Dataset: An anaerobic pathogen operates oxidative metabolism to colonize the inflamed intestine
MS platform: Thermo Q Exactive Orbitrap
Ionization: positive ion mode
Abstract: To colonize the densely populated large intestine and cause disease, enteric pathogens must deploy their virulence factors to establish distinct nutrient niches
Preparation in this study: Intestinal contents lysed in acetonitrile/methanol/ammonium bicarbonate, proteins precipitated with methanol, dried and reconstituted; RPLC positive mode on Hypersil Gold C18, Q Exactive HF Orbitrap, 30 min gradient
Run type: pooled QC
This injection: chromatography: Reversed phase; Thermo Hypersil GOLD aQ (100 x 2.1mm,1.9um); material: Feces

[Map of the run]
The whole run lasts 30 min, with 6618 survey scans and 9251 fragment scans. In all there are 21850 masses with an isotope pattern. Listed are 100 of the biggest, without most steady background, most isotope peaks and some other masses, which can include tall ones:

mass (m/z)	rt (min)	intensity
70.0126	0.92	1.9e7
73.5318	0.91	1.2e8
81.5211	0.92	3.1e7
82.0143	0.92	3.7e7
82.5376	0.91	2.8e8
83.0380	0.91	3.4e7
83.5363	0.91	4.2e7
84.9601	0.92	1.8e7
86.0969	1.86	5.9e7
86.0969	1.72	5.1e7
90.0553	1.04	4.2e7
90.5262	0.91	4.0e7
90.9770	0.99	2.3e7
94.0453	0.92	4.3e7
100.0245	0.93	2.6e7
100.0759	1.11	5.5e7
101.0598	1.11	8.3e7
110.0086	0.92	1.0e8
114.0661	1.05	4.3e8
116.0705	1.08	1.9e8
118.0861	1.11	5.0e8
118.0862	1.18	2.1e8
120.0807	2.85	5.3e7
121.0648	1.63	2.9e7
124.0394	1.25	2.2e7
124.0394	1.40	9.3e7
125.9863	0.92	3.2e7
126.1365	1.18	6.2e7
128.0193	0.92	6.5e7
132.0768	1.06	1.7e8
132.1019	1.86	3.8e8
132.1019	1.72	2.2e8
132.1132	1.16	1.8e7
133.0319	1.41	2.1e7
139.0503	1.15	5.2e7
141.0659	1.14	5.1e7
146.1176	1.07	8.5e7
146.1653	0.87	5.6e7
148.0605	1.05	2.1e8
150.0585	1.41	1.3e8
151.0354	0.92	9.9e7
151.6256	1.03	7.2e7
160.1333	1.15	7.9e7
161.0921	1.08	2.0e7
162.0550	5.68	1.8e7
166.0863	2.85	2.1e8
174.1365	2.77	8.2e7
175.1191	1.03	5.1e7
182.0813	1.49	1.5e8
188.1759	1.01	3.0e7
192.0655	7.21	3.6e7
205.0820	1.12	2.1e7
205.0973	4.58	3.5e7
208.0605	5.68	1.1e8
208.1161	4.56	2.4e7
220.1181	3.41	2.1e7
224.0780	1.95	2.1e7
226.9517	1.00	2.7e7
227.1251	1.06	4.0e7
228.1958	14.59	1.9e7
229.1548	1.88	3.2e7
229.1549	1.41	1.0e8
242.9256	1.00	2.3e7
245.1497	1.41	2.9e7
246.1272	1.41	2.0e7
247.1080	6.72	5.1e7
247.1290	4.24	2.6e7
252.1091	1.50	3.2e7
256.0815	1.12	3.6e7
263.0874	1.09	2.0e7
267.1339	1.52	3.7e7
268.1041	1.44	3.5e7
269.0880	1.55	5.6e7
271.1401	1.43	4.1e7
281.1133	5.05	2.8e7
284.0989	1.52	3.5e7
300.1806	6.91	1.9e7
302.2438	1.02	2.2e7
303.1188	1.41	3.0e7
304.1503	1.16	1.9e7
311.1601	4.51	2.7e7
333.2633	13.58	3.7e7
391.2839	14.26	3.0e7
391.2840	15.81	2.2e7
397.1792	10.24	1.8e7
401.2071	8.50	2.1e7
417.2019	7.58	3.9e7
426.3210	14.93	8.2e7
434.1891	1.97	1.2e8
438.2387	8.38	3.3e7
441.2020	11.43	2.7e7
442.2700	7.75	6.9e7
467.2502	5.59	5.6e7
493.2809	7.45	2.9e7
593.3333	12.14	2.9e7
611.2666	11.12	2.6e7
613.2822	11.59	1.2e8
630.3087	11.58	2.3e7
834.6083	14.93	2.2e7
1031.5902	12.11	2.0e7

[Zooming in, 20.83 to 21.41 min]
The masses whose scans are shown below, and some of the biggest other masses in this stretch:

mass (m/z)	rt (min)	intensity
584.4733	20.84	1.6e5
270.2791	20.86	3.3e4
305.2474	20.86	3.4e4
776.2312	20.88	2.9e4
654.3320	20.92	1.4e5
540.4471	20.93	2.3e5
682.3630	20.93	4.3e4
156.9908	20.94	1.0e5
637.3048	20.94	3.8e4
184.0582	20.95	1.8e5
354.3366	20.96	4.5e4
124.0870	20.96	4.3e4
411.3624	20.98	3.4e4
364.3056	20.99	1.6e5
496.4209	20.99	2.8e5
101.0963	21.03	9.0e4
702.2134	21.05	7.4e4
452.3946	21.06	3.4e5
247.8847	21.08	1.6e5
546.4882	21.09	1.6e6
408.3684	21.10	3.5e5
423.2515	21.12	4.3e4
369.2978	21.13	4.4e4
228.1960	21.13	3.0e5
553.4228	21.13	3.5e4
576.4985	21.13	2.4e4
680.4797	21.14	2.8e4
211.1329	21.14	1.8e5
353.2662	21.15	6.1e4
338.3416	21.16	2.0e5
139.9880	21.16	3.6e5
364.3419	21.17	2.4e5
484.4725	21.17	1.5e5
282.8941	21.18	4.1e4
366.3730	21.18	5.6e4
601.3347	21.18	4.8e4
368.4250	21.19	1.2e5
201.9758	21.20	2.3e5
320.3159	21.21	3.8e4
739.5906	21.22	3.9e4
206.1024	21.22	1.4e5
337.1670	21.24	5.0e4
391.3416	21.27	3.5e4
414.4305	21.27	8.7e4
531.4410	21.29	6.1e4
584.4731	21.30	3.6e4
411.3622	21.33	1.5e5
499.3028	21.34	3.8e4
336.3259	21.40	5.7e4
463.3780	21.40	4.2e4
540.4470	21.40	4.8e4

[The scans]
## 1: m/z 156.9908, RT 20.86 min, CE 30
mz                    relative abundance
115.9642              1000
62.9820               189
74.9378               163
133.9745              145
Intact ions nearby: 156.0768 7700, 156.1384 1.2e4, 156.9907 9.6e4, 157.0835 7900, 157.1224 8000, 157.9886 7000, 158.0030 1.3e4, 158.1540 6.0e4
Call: Reads as inorganic or metal-containing ion. Confidence 0.80.

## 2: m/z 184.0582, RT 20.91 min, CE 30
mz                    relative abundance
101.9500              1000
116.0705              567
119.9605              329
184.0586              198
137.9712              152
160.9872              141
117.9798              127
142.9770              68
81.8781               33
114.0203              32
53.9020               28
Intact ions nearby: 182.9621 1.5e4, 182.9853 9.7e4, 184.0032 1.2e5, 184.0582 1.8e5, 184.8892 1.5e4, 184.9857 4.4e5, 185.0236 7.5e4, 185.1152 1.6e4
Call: Reads as inorganic or metal-containing ion. Confidence 0.80.

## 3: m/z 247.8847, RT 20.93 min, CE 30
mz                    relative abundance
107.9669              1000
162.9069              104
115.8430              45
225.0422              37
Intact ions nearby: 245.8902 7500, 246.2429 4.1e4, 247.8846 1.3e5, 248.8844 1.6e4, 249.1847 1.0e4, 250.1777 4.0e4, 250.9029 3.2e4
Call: Reads as inorganic or metal-containing ion. Confidence 0.80.

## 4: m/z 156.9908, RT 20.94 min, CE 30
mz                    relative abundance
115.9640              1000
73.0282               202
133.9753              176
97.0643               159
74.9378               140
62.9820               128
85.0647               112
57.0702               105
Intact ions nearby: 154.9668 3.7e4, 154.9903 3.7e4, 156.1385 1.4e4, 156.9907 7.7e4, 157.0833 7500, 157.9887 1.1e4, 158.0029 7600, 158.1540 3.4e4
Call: Reads as inorganic or metal-containing ion. Confidence 0.80.

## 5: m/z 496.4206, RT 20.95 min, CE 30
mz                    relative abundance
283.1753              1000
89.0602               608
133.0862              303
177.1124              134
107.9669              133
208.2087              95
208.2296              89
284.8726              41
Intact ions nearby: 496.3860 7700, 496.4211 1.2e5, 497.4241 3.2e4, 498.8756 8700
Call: C26H58NO7+; most likely C26H54O7 as [M+NH4]+. No structure assigned. Confidence 0.89.

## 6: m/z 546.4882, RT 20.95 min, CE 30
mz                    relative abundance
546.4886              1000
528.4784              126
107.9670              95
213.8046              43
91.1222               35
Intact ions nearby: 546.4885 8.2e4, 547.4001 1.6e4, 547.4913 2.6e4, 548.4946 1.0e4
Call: Mass differences fit H2O to 528.4784. Ion formula probably C35H64NO3+.

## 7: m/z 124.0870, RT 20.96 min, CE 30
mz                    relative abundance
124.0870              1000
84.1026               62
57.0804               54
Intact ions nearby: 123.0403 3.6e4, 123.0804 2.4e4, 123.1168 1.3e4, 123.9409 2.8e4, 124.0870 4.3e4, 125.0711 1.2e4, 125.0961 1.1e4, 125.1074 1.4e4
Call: Ion formula C6H10N3+; adduct and structure open. Another ion of the same compound would help confirm this.

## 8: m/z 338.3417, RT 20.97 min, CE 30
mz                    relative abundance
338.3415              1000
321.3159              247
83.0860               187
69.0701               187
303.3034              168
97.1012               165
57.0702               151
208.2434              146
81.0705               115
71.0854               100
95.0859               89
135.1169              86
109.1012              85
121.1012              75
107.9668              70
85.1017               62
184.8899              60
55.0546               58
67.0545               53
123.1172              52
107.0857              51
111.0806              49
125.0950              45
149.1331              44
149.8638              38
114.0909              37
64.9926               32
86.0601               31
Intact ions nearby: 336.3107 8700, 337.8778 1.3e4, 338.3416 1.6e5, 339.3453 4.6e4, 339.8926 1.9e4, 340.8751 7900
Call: Mass differences fit NH3 to 321.3159. Fragments: 321.3159 C22H41O+, 83.0860 C6H11+. A weak lead: FA 22:1 amide, C22H43NO, [M+H]+. Confidence 0.56.

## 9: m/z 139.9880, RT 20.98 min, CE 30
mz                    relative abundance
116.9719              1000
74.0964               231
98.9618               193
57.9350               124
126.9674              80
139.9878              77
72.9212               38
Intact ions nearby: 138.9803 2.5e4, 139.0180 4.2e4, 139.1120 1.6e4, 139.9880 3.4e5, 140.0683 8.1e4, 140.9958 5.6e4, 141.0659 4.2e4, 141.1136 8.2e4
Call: Reads as inorganic or metal-containing ion. A better scan would help confirm this. Confidence 0.78.

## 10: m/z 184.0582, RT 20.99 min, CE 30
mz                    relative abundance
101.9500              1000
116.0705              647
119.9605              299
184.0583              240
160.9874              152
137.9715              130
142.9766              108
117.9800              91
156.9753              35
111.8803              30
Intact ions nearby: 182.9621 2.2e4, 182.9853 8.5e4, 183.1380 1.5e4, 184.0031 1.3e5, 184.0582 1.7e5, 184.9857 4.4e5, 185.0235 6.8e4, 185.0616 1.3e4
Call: Reads as inorganic or metal-containing ion. Confidence 0.80.

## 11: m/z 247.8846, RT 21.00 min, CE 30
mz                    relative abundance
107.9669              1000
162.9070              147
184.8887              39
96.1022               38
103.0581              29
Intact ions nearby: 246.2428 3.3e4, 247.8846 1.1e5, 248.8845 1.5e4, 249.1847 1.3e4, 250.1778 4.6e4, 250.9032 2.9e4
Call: Reads as inorganic or metal-containing ion. A better scan would help confirm this. Confidence 0.78.

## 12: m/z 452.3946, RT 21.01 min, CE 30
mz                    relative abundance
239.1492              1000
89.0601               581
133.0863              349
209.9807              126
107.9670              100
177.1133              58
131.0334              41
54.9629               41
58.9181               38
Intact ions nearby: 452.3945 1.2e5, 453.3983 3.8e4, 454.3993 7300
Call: Fragment formulas: 239.1492 C10H23O6+, 131.0334 C5H7O4+. [M+NH4]+ of C24H50O6; probably CCCCCCCCCCCCCCOCCOCCOCCOCCOCCO or a near isomer. Confidence 0.73. Likely class: Organooxygen compounds.

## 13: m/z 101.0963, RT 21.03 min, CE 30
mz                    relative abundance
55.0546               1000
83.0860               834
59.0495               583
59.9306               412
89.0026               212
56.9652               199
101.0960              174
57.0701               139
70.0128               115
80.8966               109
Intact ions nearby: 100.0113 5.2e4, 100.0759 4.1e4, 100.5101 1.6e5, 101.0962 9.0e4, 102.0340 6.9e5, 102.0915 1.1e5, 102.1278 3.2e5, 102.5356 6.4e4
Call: Mass differences fit H2O to 83.0860, C3H6 to 59.0495, C2H6O to 55.0546. Assigned ions: 83.0860 C6H11+, 55.0546 C4H7+. C6H13O+; most likely C6H12O as [M+H]+. No structure assigned. Confidence 0.90. The spectrum may be mixed.
Possible structures for C6H12O [M+H]+ (probability): 0.34 Methyl isobutyl ketone, CC(=O)CC(C)C; 0.03 3-Hexen-1-ol, CCC=CCCO; 0.03 Ethyl isopropyl ketone, CCC(=O)C(C)C; 0.60 none of these

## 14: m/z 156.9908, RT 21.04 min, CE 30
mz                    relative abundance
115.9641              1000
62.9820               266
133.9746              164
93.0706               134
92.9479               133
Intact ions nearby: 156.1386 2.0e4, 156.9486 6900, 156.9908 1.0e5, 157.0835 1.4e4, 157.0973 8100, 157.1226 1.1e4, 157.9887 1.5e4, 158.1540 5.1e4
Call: Reads as inorganic or metal-containing ion. Confidence 0.80.

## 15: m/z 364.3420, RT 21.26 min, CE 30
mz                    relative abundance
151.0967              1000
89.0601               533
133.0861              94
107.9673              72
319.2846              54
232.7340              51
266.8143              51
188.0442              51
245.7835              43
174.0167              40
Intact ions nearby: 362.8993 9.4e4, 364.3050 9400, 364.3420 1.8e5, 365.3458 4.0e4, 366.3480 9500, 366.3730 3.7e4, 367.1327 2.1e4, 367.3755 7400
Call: Peaks explained: 319.2846 C18H39O4+, 151.0967 C6H15O4+. C20H46NO4+; most likely C20H42O4 as [M+NH4]+. No structure assigned. Confidence 0.93.
Possible structures for C20H42O4 [M+NH4]+ (probability): 0.58 2-[2-(2-tetradecoxyethoxy)ethoxy]ethanol, CCCCCCCCCCCCCCOCCOCCOCCO; 0.42 none of these

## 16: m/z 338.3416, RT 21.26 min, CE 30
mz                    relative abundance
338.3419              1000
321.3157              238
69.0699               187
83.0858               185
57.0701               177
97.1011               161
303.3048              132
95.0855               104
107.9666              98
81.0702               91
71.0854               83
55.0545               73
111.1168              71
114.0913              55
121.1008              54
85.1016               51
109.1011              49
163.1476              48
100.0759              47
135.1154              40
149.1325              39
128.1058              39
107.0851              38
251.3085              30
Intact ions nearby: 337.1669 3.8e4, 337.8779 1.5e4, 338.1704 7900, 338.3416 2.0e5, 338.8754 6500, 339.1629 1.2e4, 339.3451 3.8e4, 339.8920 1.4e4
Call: Losses: H3N (ammonia) to 321.3157. C22H43NO, seen as [M+H]+: FA 22:1 amide. Double-bond position and branching are not determined. Compound class: fatty acid amide.

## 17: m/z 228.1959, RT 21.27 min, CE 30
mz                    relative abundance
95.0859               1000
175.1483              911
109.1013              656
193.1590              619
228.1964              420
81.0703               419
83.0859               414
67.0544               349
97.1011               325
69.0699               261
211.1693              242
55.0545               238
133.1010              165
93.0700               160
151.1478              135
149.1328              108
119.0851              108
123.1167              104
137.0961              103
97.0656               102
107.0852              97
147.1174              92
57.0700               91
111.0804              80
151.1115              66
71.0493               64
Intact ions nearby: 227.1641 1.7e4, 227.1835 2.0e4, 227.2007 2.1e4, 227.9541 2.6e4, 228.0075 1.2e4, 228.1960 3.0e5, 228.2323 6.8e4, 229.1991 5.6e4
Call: Assigned product ions: 193.1590 C13H21O+, 175.1483 C13H19+, 109.1013 C8H13+, 95.0859 C7H11+, 83.0859 C6H11+, 81.0703 C6H9+. Ion formula C13H26NO2+; adduct and structure open. Confidence 1.00. Likely class: Fatty Acyls.

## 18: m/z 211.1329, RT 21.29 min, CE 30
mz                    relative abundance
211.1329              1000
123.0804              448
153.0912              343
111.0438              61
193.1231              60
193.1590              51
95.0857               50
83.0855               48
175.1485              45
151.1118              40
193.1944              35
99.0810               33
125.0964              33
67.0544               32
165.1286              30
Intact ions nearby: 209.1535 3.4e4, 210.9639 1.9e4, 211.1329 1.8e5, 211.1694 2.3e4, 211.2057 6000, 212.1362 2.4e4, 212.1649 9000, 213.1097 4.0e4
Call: Ion formula C12H19O3+; adduct and structure open. Confidence 1.00.

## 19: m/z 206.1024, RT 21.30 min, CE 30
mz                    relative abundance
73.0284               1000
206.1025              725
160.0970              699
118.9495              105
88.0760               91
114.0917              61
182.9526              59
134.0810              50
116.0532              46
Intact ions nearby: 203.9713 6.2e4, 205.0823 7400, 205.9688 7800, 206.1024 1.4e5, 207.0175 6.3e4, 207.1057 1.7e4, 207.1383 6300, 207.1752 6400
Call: Fragment formulas: 160.0970 C7H14NO3+, 114.0917 C6H12NO+, 88.0760 C4H10NO+, 73.0284 C3H5O2+. C8H16NO5+; most likely C8H15NO5 as [M+H]+. No structure assigned. Confidence 0.89. Likely class: Carboxylic acids and derivatives.
Possible structures for C8H15NO5 [M+H]+ (probability): 0.12 O=COCCN(CCO)CCOC=O (in silico); 0.88 none of these

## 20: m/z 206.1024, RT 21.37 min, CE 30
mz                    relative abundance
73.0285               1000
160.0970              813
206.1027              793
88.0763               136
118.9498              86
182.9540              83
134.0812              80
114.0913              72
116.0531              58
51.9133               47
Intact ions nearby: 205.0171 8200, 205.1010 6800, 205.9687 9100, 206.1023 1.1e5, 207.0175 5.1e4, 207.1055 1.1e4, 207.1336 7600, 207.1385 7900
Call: Peaks explained: 160.0970 C7H14NO3+, 134.0812 C5H12NO3+, 88.0763 C4H10NO+, 73.0285 C3H5O2+. C8H16NO5+; most likely C8H15NO5 as [M+H]+. No structure assigned. Confidence 0.88. Likely class: Carboxylic acids and derivatives.
Possible structures for C8H15NO5 [M+H]+ (probability): 0.12 O=COCCN(CCO)CCOC=O (in silico); 0.88 none of these

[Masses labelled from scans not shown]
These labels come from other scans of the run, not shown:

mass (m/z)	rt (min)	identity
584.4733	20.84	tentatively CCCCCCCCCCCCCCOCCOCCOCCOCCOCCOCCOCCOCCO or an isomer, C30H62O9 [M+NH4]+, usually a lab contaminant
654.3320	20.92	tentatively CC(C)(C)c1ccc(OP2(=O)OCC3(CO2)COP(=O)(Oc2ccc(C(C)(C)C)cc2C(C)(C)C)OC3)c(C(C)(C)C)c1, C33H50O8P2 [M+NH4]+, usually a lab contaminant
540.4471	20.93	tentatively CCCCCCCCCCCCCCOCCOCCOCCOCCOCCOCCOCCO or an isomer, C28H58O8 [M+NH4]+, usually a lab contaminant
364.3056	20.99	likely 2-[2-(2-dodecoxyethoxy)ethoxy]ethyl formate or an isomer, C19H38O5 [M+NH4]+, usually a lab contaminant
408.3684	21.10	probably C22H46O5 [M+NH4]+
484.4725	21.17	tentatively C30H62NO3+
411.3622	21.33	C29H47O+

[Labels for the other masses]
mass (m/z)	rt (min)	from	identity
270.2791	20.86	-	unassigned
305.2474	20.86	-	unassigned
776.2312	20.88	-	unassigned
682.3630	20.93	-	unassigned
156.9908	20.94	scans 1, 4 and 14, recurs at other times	probably an inorganic or metal-containing ion (perhaps background, or a peak's tail)
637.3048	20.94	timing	probably [M+H]+ of the molecule that gives 654.3320 (C33H50O8P2), usually a lab contaminant
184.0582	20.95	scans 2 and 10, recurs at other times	probably an inorganic or metal-containing ion (perhaps background, or a peak's tail)
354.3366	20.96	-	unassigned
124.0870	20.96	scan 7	probably C6H10N3+
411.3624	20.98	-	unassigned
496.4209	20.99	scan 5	probably C26H54O7 [M+NH4]+
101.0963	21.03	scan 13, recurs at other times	probably C6H12O [M+H]+ (the spectrum may be mixed) (perhaps background, or a peak's tail)
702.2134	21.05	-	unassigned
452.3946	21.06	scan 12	likely CCCCCCCCCCCCCCOCCOCCOCCOCCOCCO or an isomer, C24H50O6 [M+NH4]+, usually a lab contaminant
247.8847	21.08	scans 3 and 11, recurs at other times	probably an inorganic or metal-containing ion (perhaps background, or a peak's tail)
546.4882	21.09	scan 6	tentatively C35H64NO3+
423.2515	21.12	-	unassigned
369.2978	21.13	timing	probably [M+Na]+ of the molecule that gives 364.3419 (C20H42O4)
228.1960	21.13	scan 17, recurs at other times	C13H26NO2+ (perhaps background, or a peak's tail)
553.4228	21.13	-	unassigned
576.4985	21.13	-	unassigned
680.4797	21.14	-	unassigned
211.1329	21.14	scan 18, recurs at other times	C12H19O3+ (perhaps background, or a peak's tail)
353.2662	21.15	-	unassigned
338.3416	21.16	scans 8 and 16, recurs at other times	putatively FA 22:1 amide, C22H43NO [M+H]+, usually a lab contaminant (perhaps background, or a peak's tail)
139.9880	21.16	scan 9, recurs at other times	probably an inorganic or metal-containing ion (perhaps background, or a peak's tail)
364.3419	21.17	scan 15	probably C20H42O4 [M+NH4]+
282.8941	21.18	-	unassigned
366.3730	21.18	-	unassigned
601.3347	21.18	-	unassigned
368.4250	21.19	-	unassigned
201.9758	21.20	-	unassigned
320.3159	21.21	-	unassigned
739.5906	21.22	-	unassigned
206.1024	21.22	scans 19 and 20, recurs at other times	probably C8H15NO5 [M+H]+ (perhaps background, or a peak's tail)
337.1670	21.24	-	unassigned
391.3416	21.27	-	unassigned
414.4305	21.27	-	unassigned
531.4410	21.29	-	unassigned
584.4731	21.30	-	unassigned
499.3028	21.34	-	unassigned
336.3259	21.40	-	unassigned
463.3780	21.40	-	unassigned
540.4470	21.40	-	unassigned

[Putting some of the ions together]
- At 20.92 min, 2 masses probably come from one molecule, tentatively CC(C)(C)c1ccc(OP2(=O)OCC3(CO2)COP(=O)(Oc2ccc(C(C)(C)C)cc2C(C)(C)C)OC3)c(C(C)(C)C)c1 (C33H50O8P2), usually a lab contaminant: 654.3320 [M+NH4]+ and 637.3048 [M+H]+.
- At 21.17 min, 2 masses probably come from one molecule, C20H42O4: 364.3419 [M+NH4]+ and 369.2978 [M+Na]+.